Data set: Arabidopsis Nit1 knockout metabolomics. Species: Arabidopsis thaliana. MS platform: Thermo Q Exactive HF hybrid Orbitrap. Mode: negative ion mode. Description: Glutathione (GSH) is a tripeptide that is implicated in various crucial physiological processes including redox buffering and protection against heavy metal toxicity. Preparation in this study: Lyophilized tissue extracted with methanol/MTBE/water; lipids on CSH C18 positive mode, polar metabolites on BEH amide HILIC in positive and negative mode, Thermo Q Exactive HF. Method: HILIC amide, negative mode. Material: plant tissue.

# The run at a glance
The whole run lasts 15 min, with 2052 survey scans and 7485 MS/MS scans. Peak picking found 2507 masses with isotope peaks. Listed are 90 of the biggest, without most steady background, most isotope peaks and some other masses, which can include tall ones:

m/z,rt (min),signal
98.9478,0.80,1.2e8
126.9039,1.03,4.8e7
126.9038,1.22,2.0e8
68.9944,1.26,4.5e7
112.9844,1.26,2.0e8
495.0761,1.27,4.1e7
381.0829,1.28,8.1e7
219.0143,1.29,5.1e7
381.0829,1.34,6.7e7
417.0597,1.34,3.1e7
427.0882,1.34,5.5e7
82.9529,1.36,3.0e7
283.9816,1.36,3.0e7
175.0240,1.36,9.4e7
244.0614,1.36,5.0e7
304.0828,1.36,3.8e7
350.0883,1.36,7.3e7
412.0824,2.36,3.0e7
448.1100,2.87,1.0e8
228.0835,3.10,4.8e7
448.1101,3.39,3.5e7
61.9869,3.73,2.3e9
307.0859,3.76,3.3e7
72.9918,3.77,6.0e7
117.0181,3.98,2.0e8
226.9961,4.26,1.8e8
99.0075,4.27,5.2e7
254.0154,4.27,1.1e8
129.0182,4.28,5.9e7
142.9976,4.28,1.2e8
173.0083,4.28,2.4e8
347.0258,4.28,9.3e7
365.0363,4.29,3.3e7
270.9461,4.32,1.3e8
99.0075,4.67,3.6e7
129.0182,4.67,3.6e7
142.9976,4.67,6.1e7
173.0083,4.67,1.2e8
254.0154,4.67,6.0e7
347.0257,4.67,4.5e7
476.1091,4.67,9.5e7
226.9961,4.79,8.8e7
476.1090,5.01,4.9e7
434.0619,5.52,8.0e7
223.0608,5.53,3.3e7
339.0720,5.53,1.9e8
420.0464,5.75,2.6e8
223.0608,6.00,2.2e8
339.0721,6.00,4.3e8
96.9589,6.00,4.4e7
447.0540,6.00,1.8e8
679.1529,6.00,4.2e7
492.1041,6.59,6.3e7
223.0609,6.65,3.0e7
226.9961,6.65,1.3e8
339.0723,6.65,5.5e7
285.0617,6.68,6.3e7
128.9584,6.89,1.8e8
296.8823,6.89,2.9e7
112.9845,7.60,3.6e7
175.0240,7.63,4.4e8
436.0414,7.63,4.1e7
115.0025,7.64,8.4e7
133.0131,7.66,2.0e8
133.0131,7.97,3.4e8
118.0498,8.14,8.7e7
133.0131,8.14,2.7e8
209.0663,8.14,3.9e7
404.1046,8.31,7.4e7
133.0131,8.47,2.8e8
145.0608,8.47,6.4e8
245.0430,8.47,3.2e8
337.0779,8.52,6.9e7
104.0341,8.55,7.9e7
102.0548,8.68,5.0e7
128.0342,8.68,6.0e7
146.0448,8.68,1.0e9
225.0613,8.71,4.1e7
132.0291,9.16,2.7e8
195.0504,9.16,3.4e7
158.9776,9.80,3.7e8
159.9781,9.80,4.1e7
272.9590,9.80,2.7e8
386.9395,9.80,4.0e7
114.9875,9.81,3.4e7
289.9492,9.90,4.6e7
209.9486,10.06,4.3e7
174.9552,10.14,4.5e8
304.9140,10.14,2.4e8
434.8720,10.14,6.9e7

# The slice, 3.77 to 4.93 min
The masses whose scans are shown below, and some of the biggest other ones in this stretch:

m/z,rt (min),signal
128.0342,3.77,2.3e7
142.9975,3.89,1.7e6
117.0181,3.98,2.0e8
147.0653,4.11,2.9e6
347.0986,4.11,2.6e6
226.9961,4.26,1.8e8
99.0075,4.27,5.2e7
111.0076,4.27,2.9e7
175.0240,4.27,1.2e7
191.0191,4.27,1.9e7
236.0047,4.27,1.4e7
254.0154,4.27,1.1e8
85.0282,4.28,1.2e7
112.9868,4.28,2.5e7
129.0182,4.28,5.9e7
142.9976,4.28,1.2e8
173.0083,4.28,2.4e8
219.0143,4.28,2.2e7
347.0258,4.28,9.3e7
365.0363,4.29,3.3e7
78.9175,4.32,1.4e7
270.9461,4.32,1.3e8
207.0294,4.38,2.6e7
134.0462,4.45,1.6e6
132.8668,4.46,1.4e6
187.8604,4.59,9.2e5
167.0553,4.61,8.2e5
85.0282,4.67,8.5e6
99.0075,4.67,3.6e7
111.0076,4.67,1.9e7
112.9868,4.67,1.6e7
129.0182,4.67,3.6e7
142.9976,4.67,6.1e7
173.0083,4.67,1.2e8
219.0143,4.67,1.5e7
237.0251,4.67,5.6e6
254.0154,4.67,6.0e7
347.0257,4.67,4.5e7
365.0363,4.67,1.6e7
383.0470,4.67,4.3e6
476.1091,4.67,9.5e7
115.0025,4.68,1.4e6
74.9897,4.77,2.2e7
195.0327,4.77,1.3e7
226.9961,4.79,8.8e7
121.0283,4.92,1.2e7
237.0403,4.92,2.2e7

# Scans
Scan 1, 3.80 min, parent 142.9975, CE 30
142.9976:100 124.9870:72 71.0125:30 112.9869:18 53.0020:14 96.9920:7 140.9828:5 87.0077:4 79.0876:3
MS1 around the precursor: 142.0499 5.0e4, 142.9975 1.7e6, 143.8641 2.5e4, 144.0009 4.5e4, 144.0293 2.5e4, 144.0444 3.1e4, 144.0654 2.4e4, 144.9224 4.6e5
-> The ion is C5H3O5-. Estimated probability 1.00.
Annotated peaks:
- m/z 53.0020 C3HO- (C2H2O4 lost)
- m/z 71.0125 C3H3O2- (C2O3 lost)
- m/z 87.0077 C3H3O3- (C2O2 lost)
- m/z 96.9920 C4HO3- (CH2O2 lost)
- m/z 112.9869 C4HO4- (CH2O lost)
- m/z 142.9976 precursor

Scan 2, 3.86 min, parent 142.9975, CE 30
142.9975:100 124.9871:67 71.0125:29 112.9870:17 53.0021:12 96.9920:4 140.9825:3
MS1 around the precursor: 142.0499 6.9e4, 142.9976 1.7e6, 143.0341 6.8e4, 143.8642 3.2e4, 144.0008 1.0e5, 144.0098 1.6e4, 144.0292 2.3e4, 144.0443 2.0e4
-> The ion is C5H3O5-. Estimated probability 1.00.
Annotated peaks:
- m/z 53.0021 C3HO- (C2H2O4 lost)
- m/z 71.0125 C3H3O2- (C2O3 lost)
- m/z 96.9920 C4HO3- (CH2O2 lost)
- m/z 112.9870 C4HO4- (CH2O lost)
- m/z 142.9975 precursor

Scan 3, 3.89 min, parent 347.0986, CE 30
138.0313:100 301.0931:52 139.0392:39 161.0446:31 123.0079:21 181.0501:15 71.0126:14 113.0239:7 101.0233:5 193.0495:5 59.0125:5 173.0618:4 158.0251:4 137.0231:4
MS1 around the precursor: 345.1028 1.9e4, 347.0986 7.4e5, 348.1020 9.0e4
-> The ion is C14H19O10-. Estimated probability 1.00. Likely class: Organooxygen compounds.
Annotated peaks:
- m/z 59.0125 C2H3O2-
- m/z 71.0126 C3H3O2-
- m/z 101.0233 C4H5O3-
- m/z 113.0239 C5H5O3-
- m/z 138.0313 C7H6O3-•
- m/z 139.0392 C7H7O3-
- m/z 161.0446 C6H9O5-
- m/z 181.0501 C9H9O4-
- m/z 193.0495 C10H9O4-

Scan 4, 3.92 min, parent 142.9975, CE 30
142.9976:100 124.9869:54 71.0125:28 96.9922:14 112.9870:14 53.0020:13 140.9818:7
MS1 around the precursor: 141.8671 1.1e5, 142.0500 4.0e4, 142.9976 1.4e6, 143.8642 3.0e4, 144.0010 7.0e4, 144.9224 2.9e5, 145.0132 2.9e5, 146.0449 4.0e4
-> The ion is C5H3O5-. Estimated probability 1.00.
Annotated peaks:
- m/z 53.0020 C3HO- (C2H2O4 lost)
- m/z 71.0125 C3H3O2- (C2O3 lost)
- m/z 96.9922 C4HO3- (CH2O2 lost)
- m/z 112.9870 C4HO4- (CH2O lost)
- m/z 142.9976 precursor

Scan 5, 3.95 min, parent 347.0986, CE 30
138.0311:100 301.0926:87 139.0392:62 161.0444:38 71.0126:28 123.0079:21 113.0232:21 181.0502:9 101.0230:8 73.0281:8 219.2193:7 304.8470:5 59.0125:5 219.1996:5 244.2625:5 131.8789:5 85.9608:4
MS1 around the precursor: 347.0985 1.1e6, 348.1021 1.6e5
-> The ion is C14H19O10-. Estimated probability 1.00. Likely class: Organooxygen compounds.
Annotated peaks:
- m/z 59.0125 C2H3O2-
- m/z 71.0126 C3H3O2-
- m/z 73.0281 C3H5O2-
- m/z 101.0230 C4H5O3-
- m/z 113.0232 C5H5O3-
- m/z 138.0311 C7H6O3-•
- m/z 139.0392 C7H7O3-
- m/z 161.0444 C6H9O5-
- m/z 181.0502 C9H9O4-

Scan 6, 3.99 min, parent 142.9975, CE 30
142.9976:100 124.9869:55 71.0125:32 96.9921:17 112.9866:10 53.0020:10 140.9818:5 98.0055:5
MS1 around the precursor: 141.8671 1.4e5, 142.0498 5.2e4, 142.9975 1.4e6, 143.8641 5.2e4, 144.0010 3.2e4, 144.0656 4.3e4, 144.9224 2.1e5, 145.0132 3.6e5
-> The ion is C5H3O5-. Estimated probability 1.00.
Annotated peaks:
- m/z 53.0020 C3HO- (C2H2O4 lost)
- m/z 71.0125 C3H3O2- (C2O3 lost)
- m/z 96.9921 C4HO3- (CH2O2 lost)
- m/z 112.9866 C4HO4- (CH2O lost)
- m/z 142.9976 precursor

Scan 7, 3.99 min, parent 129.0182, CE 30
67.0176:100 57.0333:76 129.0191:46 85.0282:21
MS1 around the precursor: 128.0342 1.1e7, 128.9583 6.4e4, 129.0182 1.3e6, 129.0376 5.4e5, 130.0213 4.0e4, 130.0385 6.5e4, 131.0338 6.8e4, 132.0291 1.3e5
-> The ion is C5H5O4-. Estimated probability 1.00.
Annotated peaks:
- m/z 57.0333 C3H5O- (C2O3 lost)
- m/z 67.0176 C4H3O- (CH2O3 lost)
- m/z 85.0282 C4H5O2- (CO2 lost)
- m/z 129.0191 precursor

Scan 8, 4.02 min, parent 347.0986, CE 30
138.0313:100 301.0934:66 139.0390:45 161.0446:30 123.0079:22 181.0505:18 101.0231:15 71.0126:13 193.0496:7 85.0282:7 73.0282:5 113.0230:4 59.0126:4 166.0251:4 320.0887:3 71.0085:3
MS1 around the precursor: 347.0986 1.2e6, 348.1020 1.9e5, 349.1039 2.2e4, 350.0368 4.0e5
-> The ion is C14H19O10-. Estimated probability 1.00. Likely class: Organooxygen compounds.
Annotated peaks:
- m/z 59.0126 C2H3O2-
- m/z 71.0126 C3H3O2-
- m/z 73.0282 C3H5O2-
- m/z 85.0282 C4H5O2-
- m/z 101.0231 C4H5O3-
- m/z 113.0230 C5H5O3-
- m/z 138.0313 C7H6O3-•
- m/z 139.0390 C7H7O3-
- m/z 161.0446 C6H9O5-
- m/z 193.0496 C10H9O4-

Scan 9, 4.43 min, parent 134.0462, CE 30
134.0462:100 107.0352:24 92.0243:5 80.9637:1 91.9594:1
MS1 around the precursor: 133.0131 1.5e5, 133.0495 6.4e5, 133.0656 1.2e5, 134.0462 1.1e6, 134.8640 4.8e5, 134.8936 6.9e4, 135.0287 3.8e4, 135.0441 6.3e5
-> Best structure, with high confidence: Adenine, Nc1nc[nH]c2ncnc1-2 (C5H5N5, [M-H]-). Estimated probability 0.92.
Annotated peaks:
- m/z 92.0243 C4H2N3- (CH2N2 lost)
- m/z 107.0352 C4H3N4- (HCN lost)
- m/z 134.0462 precursor
Candidates for C5H5N5 [M-H]-, with the chance of each:
- Adenine, Nc1nc[nH]c2ncnc1-2: 92%
- not listed: 8%

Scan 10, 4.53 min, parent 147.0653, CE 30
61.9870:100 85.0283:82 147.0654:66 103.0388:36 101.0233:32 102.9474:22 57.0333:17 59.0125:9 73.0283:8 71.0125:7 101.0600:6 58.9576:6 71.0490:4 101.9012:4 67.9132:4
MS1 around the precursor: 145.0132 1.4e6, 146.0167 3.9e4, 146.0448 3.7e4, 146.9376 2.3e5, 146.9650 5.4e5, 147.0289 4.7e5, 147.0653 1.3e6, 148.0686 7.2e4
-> The ion is C6H11O4-. Estimated probability 1.00.
Annotated peaks:
- m/z 57.0333 C3H5O- (C3H6O3 lost)
- m/z 59.0125 C2H3O2- (C4H8O2 lost)
- m/z 71.0125 C3H3O2- (C3H8O2 lost)
- m/z 71.0490 C4H7O- (C2H4O3 lost)
- m/z 73.0283 C3H5O2- (C3H6O2 lost)
- m/z 85.0283 C4H5O2- (C2H6O2 lost)
- m/z 101.0233 C4H5O3- (C2H6O lost)
- m/z 101.0600 C5H9O2- (CH2O2 lost)
- m/z 103.0388 C4H7O3- (C2H4O lost)
- m/z 147.0654 precursor

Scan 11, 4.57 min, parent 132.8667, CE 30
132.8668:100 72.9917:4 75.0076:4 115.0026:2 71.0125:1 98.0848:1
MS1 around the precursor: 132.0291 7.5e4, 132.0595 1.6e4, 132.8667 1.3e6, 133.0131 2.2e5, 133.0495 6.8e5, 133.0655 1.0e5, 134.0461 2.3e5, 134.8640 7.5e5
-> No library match. No confident formula.

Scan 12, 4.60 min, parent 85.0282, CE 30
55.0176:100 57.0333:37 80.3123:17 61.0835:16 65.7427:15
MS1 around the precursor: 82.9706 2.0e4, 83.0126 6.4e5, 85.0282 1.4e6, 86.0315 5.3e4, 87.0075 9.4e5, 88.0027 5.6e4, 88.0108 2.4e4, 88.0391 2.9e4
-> Ion C4H5O2-, likely [M-H]- of C4H6O2; structure open. Estimated probability 0.85.
Annotated peaks:
- m/z 55.0176 C3H3O- (CH2O lost)
- m/z 57.0333 C3H5O- (CO lost)

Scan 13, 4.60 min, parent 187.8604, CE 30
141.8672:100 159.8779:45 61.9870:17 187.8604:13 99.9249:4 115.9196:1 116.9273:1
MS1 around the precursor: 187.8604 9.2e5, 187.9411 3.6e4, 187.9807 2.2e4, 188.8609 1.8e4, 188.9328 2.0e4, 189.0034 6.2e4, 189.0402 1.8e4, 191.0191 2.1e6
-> Reads as inorganic or metal-containing ion. Estimated probability 0.80.

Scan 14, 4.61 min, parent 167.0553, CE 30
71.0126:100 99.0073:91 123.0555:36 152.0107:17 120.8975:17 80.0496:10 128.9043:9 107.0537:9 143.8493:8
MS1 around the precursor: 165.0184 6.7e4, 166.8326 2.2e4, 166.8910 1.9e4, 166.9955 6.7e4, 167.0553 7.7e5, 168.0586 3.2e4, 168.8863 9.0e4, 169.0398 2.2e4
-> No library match. No confident formula.

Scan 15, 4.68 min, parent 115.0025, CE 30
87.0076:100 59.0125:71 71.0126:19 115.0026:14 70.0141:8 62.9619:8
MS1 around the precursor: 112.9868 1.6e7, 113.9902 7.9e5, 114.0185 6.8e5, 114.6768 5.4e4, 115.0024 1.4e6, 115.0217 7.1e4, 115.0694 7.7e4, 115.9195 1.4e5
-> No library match. No confident formula. Precursor loses CO to 87.0076, CO2 to 71.0126. Fragments with one fitting formula: 87.0076 C3H3O3-, 71.0126 C3H3O2-, 59.0125 C2H3O2-.

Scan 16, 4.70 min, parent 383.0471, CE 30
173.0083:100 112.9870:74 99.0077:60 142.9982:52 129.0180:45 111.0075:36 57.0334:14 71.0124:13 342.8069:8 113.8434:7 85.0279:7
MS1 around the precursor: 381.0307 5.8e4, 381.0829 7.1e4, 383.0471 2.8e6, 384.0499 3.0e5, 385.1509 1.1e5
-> Ion formula probably C12H15O14-. Estimated probability 0.82.
Annotated peaks:
- m/z 57.0334 C3H5O-
- m/z 71.0124 C3H3O2-
- m/z 85.0279 C4H5O2-
- m/z 99.0077 C4H3O3-
- m/z 111.0075 C5H3O3-
- m/z 112.9870 C4HO4-
- m/z 129.0180 C5H5O4-
- m/z 142.9982 C5H3O5-
- m/z 173.0083 C6H5O6-
Candidates for C6H8O7 [2M-H]-, with the chance of each:
- 5-[(1S)-1,2-dihydroxyethyl]-3,4,5-trihydroxyfuran-2-one, O=C1OC(O)(C(O)CO)C(O)=C1O: 19%
- 5-[(1S)-1,2-dihydroxyethyl]-3,3-dihydroxyoxolane-2,4-dione, O=C1OC(C(O)CO)C(=O)C1(O)O: 15%
- 1-(hydroxymethyl)ethane-1,1,2-tricarboxylic acid, O=C(O)CC(CO)(C(=O)O)C(=O)O: 5%
- not listed: 61%

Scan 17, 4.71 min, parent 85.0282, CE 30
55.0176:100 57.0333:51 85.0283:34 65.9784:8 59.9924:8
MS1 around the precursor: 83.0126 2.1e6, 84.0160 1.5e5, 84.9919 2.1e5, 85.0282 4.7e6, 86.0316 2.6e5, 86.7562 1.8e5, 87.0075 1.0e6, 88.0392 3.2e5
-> Ion C4H5O2-, likely [M-H]- of C4H6O2; structure open. Estimated probability 0.72.
Annotated peaks:
- m/z 55.0176 C3H3O- (CH2O lost)
- m/z 57.0333 C3H5O- (CO lost)
- m/z 85.0283 precursor

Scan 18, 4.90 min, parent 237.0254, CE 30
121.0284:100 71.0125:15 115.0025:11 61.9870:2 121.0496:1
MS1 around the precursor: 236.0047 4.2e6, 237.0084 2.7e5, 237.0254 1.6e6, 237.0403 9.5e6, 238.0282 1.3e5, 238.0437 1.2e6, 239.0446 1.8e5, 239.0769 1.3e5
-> The ion is C7H9O9-. This ion alone may not settle the call. The spectrum may be mixed.

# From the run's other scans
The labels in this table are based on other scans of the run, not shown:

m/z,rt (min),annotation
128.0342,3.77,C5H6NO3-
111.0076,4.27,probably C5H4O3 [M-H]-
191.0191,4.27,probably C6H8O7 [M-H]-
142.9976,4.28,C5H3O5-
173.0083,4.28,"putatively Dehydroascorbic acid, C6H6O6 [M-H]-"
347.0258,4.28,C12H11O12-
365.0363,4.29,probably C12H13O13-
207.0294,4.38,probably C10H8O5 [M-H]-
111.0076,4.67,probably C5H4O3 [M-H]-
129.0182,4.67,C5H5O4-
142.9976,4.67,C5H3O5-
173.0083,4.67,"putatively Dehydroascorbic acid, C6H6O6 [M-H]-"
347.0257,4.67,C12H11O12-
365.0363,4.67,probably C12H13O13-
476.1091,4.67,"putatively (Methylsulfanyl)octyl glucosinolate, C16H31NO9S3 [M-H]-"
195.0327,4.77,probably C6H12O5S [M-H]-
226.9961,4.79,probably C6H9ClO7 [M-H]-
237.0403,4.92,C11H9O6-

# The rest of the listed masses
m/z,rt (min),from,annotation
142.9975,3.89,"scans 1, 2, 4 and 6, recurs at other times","C5H3O5- (perhaps background, or a peak's tail)"
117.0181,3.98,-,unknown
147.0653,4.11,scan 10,C6H11O4-
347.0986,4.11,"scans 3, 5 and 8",C14H19O10-
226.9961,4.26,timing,probably [M+Cl]- of the molecule that gives 191.0191 (C6H8O7)
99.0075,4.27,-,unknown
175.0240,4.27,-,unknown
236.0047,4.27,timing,probably [M+NO3]- of the molecule that gives 173.0083 (putatively Dehydroascorbic acid)
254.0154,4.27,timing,probably [M+NO3]- of the molecule that gives 191.0191 (C6H8O7)
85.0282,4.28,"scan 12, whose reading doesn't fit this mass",unknown
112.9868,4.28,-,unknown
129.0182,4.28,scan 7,C5H5O4-
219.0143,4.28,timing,probably [M+HCOO]- of the molecule that gives 173.0083 (putatively Dehydroascorbic acid)
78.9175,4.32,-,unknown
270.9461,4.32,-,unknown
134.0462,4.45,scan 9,"Adenine, C5H5N5 [M-H]-"
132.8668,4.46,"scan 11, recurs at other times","unknown (perhaps background, or a peak's tail)"
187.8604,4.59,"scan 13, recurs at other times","probably an inorganic or metal-containing ion (perhaps background, or a peak's tail)"
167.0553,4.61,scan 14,unknown
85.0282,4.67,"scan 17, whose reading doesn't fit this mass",unknown
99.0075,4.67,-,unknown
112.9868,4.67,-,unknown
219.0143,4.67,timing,probably [M+HCOO]- of the molecule that gives 173.0083 (putatively Dehydroascorbic acid)
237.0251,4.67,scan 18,probably C7H9O9- (the spectrum may be mixed)
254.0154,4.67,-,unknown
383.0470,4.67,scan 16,tentatively C12H15O14-
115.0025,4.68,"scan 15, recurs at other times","unknown (perhaps background, or a peak's tail)"
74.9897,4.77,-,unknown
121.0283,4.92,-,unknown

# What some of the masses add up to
- At 4.27 min, 3 masses probably come from one molecule, C6H8O7: 191.0191 [M-H]-, 226.9961 [M+Cl]- and 254.0154 [M+NO3]-.
- At 4.28 min, 3 masses probably come from one molecule, putatively Dehydroascorbic acid (C6H6O6): 173.0083 [M-H]-, 219.0143 [M+HCOO]- and 236.0047 [M+NO3]-.
- At 4.67 min, 2 masses probably come from one molecule, putatively Dehydroascorbic acid (C6H6O6): 173.0083 [M-H]- and 219.0143 [M+HCOO]-.